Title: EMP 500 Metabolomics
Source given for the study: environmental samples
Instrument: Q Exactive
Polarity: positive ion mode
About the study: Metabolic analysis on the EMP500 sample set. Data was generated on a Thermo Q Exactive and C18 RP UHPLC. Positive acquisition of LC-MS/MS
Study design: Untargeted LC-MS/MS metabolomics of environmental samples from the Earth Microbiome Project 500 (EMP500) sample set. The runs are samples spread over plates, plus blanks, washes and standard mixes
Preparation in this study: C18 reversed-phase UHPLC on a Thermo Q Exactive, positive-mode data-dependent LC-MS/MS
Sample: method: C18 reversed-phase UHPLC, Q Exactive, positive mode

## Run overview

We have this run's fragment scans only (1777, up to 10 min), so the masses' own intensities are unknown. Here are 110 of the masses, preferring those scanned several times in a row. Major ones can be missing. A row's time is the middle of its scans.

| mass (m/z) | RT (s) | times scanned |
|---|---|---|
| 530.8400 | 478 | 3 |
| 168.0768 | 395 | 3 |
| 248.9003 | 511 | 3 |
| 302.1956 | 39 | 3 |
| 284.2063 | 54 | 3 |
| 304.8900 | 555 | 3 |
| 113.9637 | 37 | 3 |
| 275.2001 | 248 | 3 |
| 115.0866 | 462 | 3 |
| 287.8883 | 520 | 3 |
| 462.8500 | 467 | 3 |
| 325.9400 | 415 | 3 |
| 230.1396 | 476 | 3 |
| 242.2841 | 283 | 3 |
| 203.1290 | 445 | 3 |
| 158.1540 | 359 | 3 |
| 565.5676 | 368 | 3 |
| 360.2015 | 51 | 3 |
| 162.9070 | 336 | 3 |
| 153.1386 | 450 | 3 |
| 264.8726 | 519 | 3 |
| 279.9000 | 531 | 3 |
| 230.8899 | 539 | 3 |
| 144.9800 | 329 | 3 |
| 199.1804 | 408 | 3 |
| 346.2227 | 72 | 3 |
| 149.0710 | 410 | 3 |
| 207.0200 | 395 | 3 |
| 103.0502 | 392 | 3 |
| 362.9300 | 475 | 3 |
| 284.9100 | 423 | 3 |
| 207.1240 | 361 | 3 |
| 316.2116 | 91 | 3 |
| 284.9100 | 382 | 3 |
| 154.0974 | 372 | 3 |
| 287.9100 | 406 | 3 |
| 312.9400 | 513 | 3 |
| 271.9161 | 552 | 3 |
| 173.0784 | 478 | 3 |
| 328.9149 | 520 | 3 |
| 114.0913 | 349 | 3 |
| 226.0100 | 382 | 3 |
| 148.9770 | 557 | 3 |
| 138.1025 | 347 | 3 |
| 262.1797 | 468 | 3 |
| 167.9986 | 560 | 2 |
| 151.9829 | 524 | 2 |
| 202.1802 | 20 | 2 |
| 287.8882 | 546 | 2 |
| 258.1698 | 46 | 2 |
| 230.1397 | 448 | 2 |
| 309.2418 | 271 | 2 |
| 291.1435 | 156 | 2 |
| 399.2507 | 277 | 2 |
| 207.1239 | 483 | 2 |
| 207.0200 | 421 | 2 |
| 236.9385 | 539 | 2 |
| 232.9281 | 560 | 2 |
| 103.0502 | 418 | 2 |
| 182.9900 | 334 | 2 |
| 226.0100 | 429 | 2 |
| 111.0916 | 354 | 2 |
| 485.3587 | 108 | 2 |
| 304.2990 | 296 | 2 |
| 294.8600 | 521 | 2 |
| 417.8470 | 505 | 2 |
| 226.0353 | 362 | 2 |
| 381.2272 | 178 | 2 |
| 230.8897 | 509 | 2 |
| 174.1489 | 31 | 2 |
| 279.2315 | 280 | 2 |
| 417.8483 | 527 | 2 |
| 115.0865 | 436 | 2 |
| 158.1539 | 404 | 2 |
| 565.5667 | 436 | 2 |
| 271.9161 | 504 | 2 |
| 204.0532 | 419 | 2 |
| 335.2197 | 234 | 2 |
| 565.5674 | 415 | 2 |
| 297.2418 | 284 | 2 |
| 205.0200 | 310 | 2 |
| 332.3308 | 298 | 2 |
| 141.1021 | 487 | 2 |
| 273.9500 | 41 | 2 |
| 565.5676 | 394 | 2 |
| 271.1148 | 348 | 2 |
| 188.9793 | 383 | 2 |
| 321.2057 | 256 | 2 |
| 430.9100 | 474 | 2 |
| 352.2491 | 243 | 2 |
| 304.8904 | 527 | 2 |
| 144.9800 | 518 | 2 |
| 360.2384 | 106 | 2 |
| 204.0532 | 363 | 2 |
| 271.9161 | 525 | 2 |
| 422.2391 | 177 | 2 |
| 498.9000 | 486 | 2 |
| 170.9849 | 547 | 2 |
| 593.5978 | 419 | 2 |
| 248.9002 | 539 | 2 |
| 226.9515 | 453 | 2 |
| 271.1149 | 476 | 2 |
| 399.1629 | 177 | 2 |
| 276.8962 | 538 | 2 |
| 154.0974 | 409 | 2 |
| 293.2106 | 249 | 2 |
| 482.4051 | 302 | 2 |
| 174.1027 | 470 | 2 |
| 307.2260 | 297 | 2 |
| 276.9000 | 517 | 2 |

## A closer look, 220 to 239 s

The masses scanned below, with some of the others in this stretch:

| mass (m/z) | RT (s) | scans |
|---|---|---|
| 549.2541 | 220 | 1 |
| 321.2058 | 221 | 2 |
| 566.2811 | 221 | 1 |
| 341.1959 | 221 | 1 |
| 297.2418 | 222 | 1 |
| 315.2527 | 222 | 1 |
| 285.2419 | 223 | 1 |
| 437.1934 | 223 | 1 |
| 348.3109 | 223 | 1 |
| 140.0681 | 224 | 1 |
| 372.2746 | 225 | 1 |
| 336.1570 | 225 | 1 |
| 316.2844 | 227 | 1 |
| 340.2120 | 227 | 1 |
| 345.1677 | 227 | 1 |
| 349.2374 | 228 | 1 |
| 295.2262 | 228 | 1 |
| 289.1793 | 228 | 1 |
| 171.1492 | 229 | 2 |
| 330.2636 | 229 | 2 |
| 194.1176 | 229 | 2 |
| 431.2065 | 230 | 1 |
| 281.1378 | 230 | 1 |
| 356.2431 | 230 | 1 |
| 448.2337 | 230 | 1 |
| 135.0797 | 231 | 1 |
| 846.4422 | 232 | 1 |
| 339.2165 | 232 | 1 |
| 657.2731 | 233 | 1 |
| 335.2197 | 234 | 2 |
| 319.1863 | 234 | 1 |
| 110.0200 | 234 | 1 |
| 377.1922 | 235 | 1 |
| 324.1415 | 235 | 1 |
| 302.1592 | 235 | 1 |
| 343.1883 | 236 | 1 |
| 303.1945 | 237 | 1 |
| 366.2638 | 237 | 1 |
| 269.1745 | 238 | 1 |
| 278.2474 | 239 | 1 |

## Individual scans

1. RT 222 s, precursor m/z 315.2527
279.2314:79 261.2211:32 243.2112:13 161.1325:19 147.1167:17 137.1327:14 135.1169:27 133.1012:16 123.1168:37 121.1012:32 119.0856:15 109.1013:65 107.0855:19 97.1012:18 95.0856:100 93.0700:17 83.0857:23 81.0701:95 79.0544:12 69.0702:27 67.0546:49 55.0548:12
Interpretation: Losses from the precursor: 2 H2O to 279.2314, 3 H2O to 261.2211. Fragment formulas: 279.2314 C18H31O2+, 123.1168 C9H15+, 109.1013 C8H13+, 95.0856 C7H11+, 81.0701 C6H9+, 67.0546 C5H7+. Tentatively the lipid FA 18:1;O2 (C18H34O4, [M+H]+).

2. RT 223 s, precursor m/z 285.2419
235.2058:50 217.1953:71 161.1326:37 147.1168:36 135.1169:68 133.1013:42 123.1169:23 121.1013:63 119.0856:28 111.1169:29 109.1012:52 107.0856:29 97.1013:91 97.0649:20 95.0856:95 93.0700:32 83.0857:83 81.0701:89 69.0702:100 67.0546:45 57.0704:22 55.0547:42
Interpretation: The ion is C17H33O3+. Class: Fatty Acyls.

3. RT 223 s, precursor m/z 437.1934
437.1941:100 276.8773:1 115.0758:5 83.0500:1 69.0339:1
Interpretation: Ion C24H30NaO6+, likely [M+Na]+ of C24H30O6; structure open. A better scan would help confirm this.
Ranked candidates for C24H30O6 [M+Na]+: Eplerenone, COC(=O)C1CC2=CC(=O)CCC2(C)C23OC2CC2(C)C(CCC24CCC(=O)O4)C13 0.24; Dimethyldibenzylidene sorbitol, Cc1ccc(C2OC3COC(c4ccc(C)c(C)c4)OC3C(C(O)CO)O2)cc1C 0.04; other 0.72

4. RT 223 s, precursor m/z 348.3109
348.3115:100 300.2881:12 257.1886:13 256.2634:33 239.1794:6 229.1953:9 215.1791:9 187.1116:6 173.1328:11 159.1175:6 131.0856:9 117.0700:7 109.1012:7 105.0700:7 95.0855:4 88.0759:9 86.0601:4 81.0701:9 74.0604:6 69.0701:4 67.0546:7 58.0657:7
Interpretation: Tentative composition C19H42NO4+. A better scan would help confirm this.

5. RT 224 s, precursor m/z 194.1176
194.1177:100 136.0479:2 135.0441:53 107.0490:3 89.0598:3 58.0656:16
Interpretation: Losses from the precursor: C3H9N to 135.0441. Assigned product ions: 135.0441 C8H7O2+, 107.0490 C7H7O+, 58.0656 C3H8N+. Ion C11H16NO2+, likely [M]+ of C11H16NO2; structure open.
Ranked candidates for C11H16NO2 [M]+: (4-carboxyphenyl)methyl-trimethylazanium, C[N+](C)(C)Cc1ccc(C(=O)O)cc1 0.57; (3-carboxyphenyl)methyl-trimethylazanium, C[N+](C)(C)Cc1cccc(C(=O)O)c1 0.06; other 0.37

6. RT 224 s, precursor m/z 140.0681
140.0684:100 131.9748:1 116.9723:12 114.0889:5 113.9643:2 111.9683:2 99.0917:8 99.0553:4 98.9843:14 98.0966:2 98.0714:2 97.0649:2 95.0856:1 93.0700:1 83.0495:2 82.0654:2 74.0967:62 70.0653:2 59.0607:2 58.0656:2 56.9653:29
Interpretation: By mass alone: 99.0553 C4H7N2O+. No formula scored well. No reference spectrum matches.

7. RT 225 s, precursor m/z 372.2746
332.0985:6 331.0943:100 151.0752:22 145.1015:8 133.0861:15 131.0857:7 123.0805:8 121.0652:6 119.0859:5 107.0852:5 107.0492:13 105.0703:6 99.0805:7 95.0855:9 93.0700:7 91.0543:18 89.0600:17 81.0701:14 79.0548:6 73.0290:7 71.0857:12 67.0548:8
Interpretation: Assigned ions: 151.0752 C9H11O2+, 91.0543 C7H7+. Tentative composition C20H38NO5+.

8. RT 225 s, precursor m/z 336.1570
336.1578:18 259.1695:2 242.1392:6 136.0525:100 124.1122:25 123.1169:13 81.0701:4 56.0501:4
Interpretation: Candidate ion formulas, none certain: C14H27NO6P+ 0.61. Top candidate: [M+H]+ of C14H26NO6P. Under C14H27NO6P+: fragment formulas: 124.1122 C8H14N+, 123.1169 C9H15+, 81.0701 C6H9+, 56.0501 C3H6N+. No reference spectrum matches.

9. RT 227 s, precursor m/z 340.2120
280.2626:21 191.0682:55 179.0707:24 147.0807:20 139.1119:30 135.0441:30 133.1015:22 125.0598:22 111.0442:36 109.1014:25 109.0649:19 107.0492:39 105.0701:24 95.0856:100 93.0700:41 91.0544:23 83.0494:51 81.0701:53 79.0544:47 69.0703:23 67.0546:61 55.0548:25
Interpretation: Tentative composition C18H30NO5+.

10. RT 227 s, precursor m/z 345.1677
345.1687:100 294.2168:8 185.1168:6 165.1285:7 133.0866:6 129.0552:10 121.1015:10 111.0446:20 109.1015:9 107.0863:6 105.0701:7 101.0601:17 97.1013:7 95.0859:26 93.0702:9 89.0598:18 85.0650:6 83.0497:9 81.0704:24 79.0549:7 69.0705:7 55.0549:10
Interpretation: Tentative composition C20H25O5+. This ion alone may not settle the call.

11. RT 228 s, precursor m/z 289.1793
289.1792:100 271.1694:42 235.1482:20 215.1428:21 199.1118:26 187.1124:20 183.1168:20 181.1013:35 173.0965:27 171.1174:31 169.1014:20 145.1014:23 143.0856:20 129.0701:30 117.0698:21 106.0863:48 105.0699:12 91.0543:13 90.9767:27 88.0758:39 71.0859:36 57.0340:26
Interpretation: Losses from the precursor: H2O to 271.1694, 3 H2O to 235.1482. Fragments: 271.1694 C18H23O2+, 171.1174 C13H15+, 129.0701 C10H9+, 71.0859 C5H11+. The ion is C18H25O3+.

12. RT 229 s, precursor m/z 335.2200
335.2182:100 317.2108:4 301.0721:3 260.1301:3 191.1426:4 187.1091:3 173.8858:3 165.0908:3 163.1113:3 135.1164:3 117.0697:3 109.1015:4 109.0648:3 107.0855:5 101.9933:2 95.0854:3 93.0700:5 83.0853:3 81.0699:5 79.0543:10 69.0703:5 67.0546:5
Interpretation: Losses from the precursor: H2O to 317.2108. Candidate ion formulas, none certain: C20H31O4+ 0.88. Under C20H31O4+: fragment formulas: 81.0699 C6H9+, 79.0543 C6H7+. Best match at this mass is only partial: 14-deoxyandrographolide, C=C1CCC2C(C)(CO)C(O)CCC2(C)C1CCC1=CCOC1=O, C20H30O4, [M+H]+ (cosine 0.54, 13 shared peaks). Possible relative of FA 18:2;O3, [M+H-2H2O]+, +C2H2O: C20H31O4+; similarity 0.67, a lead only.

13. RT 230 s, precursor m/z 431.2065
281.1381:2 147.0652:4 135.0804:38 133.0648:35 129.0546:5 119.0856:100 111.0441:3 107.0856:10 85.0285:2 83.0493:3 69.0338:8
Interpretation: Assigned ions: 135.0804 C9H11O+, 119.0856 C9H11+. Tentative composition C24H31O7+.

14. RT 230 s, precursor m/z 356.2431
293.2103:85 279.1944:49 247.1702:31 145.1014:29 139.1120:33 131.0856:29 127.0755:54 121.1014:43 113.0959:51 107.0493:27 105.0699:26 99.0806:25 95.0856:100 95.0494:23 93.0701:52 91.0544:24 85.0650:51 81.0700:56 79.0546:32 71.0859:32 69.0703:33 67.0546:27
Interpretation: Fragments: 293.2103 C18H29O3+, 95.0856 C7H11+, 81.0700 C6H9+. Tentative composition C19H34NO5+.

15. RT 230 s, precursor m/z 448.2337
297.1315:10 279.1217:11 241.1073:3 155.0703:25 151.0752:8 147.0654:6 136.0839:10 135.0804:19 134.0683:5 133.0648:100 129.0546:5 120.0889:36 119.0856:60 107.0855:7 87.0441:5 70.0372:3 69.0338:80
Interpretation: Tentative composition C24H34NO7+. A better scan would help confirm this.

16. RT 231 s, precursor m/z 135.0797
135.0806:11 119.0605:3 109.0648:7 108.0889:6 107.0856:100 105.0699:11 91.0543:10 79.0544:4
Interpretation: Losses from the precursor: CO to 107.0856, CH2O to 105.0699. Fragment formulas: 107.0856 C8H11+, 105.0699 C8H9+, 91.0543 C7H7+. Ion C9H11O+, likely [M+H]+ of C9H10O; structure open.
Ranked candidates for C9H10O [M+H]+: 3,4-Dimethylbenzaldehyde, Cc1ccc(C=O)cc1C 0.15; 2,4-Dimethylbenzaldehyde, Cc1ccc(C=O)c(C)c1 0.07; 3,5-Dimethylbenzaldehyde, Cc1cc(C)cc(C=O)c1 0.04; other 0.74

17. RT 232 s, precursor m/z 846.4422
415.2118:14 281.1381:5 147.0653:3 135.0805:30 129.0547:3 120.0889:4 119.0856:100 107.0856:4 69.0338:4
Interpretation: Tentative composition C48H64NO12+. This ion alone may not settle the call.

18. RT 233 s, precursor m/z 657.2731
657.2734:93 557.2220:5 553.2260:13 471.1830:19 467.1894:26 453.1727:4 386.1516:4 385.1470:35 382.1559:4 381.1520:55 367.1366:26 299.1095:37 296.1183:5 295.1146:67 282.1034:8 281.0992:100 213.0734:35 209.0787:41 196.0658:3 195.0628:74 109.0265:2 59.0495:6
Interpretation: Assigned ions: 381.1520 C17H26NaO8+, 299.1095 C12H20NaO7+, 295.1146 C13H20NaO6+, 281.0992 C12H18NaO6+, 209.0787 C9H14NaO4+, 195.0628 C8H12NaO4+. Ion C29H46NaO15+, likely [M+Na]+ of C29H46O15; structure open.
Ranked candidates for C29H46O15 [M+Na]+: COC(=O)CC(C)OC(=O)CC(C)OC(=O)CC(C)OC(=O)CC(C)OC(=O)CC(C)OC(=O)CC(C)OC(=O)CC(C)O (in silico) 0.18; other 0.82

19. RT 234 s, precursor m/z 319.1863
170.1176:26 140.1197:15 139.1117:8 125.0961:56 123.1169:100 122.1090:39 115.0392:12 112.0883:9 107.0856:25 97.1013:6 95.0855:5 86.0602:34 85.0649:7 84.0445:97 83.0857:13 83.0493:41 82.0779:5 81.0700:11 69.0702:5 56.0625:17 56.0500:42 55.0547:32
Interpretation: Ion C14H27N2O6+, likely [M+NH4]+ of C14H23NO6; structure open. This ion alone may not settle the call.

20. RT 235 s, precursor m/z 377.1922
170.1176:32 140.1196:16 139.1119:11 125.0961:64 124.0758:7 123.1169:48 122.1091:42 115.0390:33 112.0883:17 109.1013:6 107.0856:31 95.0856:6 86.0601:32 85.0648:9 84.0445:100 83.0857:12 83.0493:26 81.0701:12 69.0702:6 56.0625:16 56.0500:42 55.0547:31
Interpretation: Tentative composition C19H30NaO6+. A better scan would help confirm this.

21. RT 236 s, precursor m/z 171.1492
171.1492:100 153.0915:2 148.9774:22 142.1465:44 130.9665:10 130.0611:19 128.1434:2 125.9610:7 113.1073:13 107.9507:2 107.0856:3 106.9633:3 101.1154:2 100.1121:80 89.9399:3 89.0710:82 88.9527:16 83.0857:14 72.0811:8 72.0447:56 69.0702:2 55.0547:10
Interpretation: Fragments: 100.1121 C6H14N+, 89.0710 C3H9N2O+, 83.0857 C6H11+, 72.0447 C3H6NO+. Ion C9H19N2O+, likely [M+H]+ of C9H18N2O; structure open.
Ranked candidates for C9H18N2O [M+H]+: 3-Cyclohexyl-1,1-dimethylurea, CN(C)C(=O)NC1CCCCC1 0.33; 1-Cyclohexyl-3-ethylurea, CCNC(=O)NC1CCCCC1 0.04; other 0.63

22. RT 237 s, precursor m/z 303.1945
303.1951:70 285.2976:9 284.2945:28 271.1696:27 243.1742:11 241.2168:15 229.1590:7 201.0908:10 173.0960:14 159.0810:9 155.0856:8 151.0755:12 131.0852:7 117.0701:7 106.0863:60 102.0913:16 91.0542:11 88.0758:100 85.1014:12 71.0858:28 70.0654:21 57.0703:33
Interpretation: Losses from the precursor: CH4O to 271.1696, C2H4O2 to 243.1742. By mass alone: 88.0758 C4H10NO+, 85.1014 C6H13+, 71.0858 C5H11+, 70.0654 C4H8N+, 57.0703 C4H9+. Possible markers: 70.0654 (proline immonium). No formula scored well. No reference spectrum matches.

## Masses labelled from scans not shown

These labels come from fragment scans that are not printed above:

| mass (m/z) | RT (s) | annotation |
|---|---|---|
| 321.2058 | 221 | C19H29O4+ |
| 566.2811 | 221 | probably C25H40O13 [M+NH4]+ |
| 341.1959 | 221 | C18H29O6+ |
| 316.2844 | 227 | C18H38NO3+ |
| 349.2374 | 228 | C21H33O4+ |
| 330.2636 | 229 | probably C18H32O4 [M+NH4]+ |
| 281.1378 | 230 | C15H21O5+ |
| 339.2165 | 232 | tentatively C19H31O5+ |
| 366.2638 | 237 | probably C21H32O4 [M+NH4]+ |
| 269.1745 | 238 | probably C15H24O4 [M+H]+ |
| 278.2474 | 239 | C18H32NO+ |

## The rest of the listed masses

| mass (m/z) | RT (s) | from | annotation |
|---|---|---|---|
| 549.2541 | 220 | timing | probably [M+H]+ of the molecule that gives 566.2811 (C25H40O13) |
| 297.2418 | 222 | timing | probably [M+H-H2O]+ of the molecule that gives 315.2527 (tentatively FA 18:1;O2) |
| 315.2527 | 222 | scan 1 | tentatively FA 18:1;O2, C18H34O4 [M+H]+ |
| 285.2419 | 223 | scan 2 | C17H33O3+ |
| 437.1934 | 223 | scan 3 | probably C24H30O6 [M+Na]+ |
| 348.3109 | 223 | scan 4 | tentatively C19H42NO4+ |
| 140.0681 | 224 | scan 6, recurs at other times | not assigned (perhaps background, or a peak's tail) |
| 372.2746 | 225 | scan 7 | tentatively C20H38NO5+ |
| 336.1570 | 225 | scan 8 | not assigned |
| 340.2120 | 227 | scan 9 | tentatively C18H30NO5+ |
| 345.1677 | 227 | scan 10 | tentatively C20H25O5+ |
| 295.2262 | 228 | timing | probably [M+H-H2O]+ of the molecule that gives 330.2636 (C18H32O4) |
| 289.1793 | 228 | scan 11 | C18H25O3+ |
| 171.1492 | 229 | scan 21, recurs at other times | probably C9H18N2O [M+H]+ (perhaps background, or a peak's tail) |
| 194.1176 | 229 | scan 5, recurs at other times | probably C11H16NO2 [M]+ (perhaps background, or a peak's tail) |
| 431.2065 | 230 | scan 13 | tentatively C24H31O7+ |
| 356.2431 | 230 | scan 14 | tentatively C19H34NO5+ |
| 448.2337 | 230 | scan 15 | tentatively C24H34NO7+ |
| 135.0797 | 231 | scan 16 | probably C9H10O [M+H]+ |
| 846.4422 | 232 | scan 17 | tentatively C48H64NO12+ |
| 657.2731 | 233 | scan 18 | probably C29H46O15 [M+Na]+ |
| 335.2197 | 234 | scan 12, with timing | probably [M+Na]+ of the molecule that gives 330.2636 (C18H32O4) |
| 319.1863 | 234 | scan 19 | probably C14H23NO6 [M+NH4]+ |
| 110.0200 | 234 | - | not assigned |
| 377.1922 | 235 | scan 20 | tentatively C19H30NaO6+ |
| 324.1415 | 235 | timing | probably [M+Na]+ of the molecule that gives 319.1863 (C14H23NO6) |
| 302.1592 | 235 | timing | probably [M+H]+ of the molecule that gives 319.1863 (C14H23NO6) |
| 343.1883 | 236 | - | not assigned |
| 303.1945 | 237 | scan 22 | not assigned |

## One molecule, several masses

- At 221 s, 2 masses probably come from one molecule, C25H40O13: 566.2811 [M+NH4]+ and 549.2541 [M+H]+.
- At 222 s, 2 masses probably come from one molecule, tentatively FA 18:1;O2 (C18H34O4): 315.2527 [M+H]+ and 297.2418 [M+H-H2O]+.
- At 229 s, 3 masses probably come from one molecule, C18H32O4: 330.2636 [M+NH4]+, 335.2197 [M+Na]+ and 295.2262 [M+H-H2O]+.
- At 234 s, 3 masses probably come from one molecule, C14H23NO6: 319.1863 [M+NH4]+, 302.1592 [M+H]+ and 324.1415 [M+Na]+.